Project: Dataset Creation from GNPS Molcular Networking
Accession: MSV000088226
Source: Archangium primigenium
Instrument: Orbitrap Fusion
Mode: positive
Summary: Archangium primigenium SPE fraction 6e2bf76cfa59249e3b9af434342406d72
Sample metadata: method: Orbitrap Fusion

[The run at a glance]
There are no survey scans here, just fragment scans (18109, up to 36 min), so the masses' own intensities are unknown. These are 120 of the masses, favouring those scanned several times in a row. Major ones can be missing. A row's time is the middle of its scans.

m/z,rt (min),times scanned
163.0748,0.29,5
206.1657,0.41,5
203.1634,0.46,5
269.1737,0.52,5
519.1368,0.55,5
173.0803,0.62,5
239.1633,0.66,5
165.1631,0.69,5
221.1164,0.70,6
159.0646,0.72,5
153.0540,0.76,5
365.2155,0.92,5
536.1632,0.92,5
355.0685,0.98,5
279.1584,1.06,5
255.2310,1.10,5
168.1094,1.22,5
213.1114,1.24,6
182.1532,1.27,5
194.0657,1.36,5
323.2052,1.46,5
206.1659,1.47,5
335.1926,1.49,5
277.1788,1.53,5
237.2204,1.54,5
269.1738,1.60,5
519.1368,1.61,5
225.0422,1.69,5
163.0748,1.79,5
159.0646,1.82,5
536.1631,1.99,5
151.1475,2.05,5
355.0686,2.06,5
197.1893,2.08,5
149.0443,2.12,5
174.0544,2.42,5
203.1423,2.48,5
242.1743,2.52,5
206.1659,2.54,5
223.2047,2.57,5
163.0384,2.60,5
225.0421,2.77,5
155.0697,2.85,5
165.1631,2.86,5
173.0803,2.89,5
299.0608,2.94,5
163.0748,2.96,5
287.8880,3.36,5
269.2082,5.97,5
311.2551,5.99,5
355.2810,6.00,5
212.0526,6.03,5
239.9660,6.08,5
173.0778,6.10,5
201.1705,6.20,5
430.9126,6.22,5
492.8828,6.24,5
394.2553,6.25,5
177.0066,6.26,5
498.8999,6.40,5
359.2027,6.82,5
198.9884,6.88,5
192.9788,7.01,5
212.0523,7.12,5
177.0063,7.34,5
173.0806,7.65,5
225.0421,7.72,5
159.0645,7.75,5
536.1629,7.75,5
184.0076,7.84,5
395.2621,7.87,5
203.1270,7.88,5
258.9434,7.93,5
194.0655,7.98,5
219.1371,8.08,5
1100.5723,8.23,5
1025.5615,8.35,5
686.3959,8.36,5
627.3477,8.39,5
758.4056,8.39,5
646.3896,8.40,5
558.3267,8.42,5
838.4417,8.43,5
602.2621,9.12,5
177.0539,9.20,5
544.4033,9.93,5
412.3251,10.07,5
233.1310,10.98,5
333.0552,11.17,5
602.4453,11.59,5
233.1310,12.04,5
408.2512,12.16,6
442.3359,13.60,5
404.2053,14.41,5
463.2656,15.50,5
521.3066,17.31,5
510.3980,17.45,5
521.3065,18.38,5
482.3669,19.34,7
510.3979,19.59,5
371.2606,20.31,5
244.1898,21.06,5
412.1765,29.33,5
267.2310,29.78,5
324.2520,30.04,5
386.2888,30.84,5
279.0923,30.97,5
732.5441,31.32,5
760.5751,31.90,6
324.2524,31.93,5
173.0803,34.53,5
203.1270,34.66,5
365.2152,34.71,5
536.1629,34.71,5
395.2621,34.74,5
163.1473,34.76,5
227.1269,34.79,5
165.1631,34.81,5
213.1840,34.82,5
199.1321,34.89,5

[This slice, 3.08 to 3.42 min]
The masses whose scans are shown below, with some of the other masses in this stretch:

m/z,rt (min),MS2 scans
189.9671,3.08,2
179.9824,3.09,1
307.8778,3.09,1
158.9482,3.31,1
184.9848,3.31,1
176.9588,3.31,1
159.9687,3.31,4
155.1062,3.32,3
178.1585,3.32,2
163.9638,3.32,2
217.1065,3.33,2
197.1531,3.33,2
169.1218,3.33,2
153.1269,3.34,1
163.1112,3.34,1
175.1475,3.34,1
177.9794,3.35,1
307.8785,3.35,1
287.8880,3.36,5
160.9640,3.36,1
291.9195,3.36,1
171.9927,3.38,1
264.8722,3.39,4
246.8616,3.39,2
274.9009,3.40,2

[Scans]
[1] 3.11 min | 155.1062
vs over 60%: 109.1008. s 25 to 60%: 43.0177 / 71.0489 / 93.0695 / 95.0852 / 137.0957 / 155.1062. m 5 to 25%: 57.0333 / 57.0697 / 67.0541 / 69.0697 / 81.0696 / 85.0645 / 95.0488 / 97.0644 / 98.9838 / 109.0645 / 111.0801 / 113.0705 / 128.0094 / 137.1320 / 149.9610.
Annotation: Ion formula C9H15O2+; adduct and structure open.
Assigned peaks:
155.1062 C9H15O2+ precursor
137.0957 C9H13O+
111.0801 C7H11O+
109.1008 C8H13+
109.0645 C7H9O+
97.0644 C6H9O+
95.0852 C7H11+
95.0488 C6H7O+
93.0695 C7H9+
85.0645 C5H9O+
81.0696 C6H9+
71.0489 C4H7O+
69.0697 C5H9+
67.0541 C5H7+
57.0697 C4H9+
57.0333 C3H5O+
43.0177 C2H3O+

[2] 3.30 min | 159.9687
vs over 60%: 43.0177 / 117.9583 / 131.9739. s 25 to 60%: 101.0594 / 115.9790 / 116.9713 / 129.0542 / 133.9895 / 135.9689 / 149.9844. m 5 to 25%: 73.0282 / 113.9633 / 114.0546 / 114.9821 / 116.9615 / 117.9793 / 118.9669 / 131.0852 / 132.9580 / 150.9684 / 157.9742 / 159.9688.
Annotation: Reads as iron adduct ion (FeC3H6NO3+).

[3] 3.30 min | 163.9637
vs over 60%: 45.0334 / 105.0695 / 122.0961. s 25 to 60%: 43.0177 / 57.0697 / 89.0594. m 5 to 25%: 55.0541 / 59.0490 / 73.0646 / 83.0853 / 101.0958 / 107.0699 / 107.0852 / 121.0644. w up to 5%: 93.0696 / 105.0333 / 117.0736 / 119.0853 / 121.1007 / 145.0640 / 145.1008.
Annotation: Not annotated.

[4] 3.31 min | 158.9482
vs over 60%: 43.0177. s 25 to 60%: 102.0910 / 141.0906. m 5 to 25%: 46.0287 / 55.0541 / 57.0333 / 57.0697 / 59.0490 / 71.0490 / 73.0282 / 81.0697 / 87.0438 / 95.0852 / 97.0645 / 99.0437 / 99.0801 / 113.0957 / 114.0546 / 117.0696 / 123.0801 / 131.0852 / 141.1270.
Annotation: Unassigned.

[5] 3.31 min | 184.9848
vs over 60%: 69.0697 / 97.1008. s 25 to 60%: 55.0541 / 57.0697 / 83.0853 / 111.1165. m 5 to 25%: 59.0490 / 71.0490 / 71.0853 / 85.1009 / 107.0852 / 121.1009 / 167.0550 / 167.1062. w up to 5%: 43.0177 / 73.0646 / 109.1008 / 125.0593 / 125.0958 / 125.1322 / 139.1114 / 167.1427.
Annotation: Reads as inorganic or metal-containing ion. This scan alone may not settle the call.

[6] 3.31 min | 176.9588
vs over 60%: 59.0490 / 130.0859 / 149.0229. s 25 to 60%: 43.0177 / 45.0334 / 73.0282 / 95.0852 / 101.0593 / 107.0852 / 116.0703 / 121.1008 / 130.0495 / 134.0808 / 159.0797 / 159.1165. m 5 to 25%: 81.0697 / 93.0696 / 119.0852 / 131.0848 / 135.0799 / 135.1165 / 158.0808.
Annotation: No annotation.

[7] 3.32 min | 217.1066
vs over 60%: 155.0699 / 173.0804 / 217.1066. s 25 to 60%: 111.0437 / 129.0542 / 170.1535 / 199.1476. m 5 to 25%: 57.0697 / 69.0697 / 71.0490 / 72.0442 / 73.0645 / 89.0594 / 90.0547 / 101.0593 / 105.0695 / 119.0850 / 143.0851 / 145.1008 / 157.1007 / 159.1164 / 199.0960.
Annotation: Best ion formula, uncertain: C10H17O5+. This scan alone may not settle the call.
Assigned peaks:
217.1066 C10H17O5+ precursor
199.0960 C10H15O4+
173.0804 C8H13O4+
155.0699 C8H11O3+
129.0542 C6H9O3+
119.0850 C9H11+
111.0437 C6H7O2+
105.0695 C8H9+
101.0593 C5H9O2+
89.0594 C4H9O2+
73.0645 C4H9O+
71.0490 C4H7O+
69.0697 C5H9+
57.0697 C4H9+

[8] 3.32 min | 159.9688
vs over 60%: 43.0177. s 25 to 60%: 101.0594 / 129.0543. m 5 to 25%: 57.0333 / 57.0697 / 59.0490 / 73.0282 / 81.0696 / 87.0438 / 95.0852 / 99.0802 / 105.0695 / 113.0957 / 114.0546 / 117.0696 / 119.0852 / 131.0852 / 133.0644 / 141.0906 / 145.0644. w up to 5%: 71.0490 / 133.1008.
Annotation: Reads as iron adduct ion (FeC3H6NO3+). This scan alone may not settle the call.

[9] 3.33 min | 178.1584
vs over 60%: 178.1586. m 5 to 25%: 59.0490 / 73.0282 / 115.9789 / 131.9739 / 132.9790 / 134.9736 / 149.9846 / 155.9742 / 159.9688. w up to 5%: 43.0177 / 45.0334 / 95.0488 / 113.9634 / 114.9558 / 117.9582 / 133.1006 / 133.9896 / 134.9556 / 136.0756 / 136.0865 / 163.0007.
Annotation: Best ion formula, uncertain: C12H20N+. This scan alone may not settle the call.

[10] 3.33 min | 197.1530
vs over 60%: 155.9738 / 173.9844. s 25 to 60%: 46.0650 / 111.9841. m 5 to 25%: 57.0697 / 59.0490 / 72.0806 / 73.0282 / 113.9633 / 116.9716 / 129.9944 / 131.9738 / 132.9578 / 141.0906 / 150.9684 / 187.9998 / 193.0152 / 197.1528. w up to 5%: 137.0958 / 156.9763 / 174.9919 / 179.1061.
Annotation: Ion formula C12H21O2+; adduct and structure open. This scan alone may not settle the call. Some main peaks are unassigned, so the spectrum may be mixed.

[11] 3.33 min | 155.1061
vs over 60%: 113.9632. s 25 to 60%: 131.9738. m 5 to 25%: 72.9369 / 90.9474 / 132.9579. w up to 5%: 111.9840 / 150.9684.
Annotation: Ion formula C9H15O2+; adduct and structure open. This scan alone may not settle the call. Some main peaks are unassigned, so the spectrum may be mixed.

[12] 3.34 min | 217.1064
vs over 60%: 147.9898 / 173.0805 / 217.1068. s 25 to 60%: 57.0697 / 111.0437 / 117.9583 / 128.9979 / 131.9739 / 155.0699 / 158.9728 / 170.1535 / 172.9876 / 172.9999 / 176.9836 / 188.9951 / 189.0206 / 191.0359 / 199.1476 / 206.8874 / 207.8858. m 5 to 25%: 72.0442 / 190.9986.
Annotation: Best ion formula, uncertain: C10H17O5+. This scan alone may not settle the call. Some main peaks are unassigned, so the spectrum may be mixed.

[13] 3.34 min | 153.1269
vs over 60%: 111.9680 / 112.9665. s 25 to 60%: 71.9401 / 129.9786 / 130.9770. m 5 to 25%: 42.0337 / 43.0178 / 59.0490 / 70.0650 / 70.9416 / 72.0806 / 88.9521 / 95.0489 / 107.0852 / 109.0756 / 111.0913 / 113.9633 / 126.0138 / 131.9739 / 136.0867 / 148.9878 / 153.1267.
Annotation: Low-mass fragments fit 111.0913 C6H11N2+, 109.0756 C6H9N2+, 107.0852 C8H11+, 95.0489 C6H7O+, 59.0490 C3H7O+, 43.0178 C2H3O+.

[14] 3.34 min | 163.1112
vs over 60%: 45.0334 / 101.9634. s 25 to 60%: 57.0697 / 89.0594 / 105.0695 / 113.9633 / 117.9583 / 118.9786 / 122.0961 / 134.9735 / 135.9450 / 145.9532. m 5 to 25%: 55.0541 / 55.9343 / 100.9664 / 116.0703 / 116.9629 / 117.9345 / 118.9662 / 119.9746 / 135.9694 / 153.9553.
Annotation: Best ion formula, uncertain: C11H15O+. The call may need more than this one scan. Some main peaks are unassigned, so the spectrum may be mixed.

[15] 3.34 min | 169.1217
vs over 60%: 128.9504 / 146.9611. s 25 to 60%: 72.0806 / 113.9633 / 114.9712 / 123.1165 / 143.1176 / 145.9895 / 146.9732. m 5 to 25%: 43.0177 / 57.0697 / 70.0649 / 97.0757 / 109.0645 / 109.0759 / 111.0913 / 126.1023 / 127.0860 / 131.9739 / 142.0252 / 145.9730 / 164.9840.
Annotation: Mass differences fit CH2O2 to 123.1165. Low-mass fragments fit 127.0860 C6H11N2O+, 126.1023 C6H12N3+, 123.1165 C9H15+, 111.0913 C6H11N2+, 109.0759 C6H9N2+, 109.0645 C7H9O+, 97.0757 C5H9N2+, 57.0697 C4H9+, 43.0177 C2H3O+.

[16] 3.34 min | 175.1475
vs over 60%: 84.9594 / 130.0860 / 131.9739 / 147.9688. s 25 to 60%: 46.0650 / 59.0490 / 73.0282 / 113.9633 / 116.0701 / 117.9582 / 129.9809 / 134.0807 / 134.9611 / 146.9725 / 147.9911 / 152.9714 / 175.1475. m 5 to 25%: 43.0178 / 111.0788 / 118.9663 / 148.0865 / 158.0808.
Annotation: Best ion formula, uncertain: C13H19+. The call may need more than this one scan. Some main peaks are unassigned, so the spectrum may be mixed.

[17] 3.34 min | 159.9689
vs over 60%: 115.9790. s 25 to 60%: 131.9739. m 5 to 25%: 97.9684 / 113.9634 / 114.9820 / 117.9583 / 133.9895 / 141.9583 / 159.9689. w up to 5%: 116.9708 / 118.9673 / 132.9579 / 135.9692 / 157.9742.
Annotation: Reads as inorganic or metal-containing ion.

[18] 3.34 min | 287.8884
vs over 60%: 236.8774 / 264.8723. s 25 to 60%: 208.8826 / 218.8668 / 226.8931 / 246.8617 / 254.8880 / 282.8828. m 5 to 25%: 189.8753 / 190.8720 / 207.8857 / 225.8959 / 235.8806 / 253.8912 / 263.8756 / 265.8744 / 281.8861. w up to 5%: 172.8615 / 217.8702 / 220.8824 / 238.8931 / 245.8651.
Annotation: Reads as inorganic or metal-containing ion.

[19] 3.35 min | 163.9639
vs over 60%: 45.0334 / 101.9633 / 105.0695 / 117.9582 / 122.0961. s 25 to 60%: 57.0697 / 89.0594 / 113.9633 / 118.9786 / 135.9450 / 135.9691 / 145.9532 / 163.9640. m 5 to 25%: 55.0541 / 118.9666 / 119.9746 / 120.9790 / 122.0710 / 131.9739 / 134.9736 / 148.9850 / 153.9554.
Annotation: Mass differences fit H2O to 145.9532, CO to 135.9691, CO2 to 119.9746, CH2O2 to 117.9582.

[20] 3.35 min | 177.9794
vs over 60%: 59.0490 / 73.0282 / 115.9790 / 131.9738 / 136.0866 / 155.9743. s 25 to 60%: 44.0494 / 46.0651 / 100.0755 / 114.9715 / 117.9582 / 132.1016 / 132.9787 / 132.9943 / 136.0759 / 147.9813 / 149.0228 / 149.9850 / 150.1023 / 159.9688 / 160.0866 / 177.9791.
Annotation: Mass differences fit H2O to 159.9688, CO to 149.9850, CH2O2 to 131.9738, C2H4O2 to 117.9582.

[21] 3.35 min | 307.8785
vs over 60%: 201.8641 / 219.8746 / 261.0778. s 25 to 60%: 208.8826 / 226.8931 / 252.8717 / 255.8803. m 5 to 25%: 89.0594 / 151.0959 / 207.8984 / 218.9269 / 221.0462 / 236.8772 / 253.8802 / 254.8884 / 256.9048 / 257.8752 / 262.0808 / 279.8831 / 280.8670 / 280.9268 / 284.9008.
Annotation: Mass differences fit HCN to 280.8670, CO to 279.8831. Low-mass fragments fit 89.0594 C4H9O2+.

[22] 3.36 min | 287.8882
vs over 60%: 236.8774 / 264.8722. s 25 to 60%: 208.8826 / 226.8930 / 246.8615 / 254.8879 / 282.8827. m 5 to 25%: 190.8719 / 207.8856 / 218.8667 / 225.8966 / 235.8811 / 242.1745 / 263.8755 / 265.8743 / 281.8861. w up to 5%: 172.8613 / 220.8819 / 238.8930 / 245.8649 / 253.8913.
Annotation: Reads as inorganic or metal-containing ion.

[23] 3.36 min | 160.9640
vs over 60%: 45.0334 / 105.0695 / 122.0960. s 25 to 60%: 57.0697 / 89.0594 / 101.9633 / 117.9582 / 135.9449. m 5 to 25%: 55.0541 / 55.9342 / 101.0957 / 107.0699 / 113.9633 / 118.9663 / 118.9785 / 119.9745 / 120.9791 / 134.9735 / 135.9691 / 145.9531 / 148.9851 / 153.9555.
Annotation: Mass differences fit HNCO to 117.9582.

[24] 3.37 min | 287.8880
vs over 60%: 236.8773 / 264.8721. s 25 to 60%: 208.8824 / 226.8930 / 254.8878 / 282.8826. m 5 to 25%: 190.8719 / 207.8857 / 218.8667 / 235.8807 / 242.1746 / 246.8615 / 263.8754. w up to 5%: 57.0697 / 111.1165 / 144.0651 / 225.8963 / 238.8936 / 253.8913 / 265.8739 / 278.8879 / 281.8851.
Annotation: Reads as inorganic or metal-containing ion.

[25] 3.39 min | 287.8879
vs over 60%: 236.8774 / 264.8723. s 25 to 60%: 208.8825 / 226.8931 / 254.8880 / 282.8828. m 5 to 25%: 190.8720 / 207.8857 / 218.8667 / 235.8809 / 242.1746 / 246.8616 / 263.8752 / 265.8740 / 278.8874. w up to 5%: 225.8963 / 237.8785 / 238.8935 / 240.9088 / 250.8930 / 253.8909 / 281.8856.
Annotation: Reads as inorganic or metal-containing ion.

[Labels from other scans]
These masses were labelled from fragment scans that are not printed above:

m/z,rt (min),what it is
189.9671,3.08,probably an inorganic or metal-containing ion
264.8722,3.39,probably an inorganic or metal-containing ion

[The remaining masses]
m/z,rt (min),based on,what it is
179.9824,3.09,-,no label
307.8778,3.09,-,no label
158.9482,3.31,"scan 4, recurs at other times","no label (perhaps background, or a peak's tail)"
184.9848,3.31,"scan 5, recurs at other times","probably an inorganic or metal-containing ion (perhaps background, or a peak's tail)"
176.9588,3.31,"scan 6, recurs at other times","no label (perhaps background, or a peak's tail)"
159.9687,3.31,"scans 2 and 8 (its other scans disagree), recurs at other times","probably an iron adduct ion (perhaps background, or a peak's tail)"
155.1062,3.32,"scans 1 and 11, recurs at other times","C9H15O2+ (perhaps background, or a peak's tail)"
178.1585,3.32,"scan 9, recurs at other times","tentatively C12H20N+ (perhaps background, or a peak's tail)"
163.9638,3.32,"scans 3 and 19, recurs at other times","no label (perhaps background, or a peak's tail)"
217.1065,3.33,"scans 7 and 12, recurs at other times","tentatively C10H17O5+ (perhaps background, or a peak's tail)"
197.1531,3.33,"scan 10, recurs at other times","probably C12H21O2+ (the spectrum may be mixed) (perhaps background, or a peak's tail)"
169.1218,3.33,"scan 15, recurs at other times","no label (perhaps background, or a peak's tail)"
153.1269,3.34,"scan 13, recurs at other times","no label (perhaps background, or a peak's tail)"
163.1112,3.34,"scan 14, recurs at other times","tentatively C11H15O+ (the spectrum may be mixed) (perhaps background, or a peak's tail)"
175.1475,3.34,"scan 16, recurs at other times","tentatively C13H19+ (the spectrum may be mixed) (perhaps background, or a peak's tail)"
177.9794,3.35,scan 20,no label
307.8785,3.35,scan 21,no label
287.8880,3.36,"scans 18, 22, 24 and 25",probably an inorganic or metal-containing ion
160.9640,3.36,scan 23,no label
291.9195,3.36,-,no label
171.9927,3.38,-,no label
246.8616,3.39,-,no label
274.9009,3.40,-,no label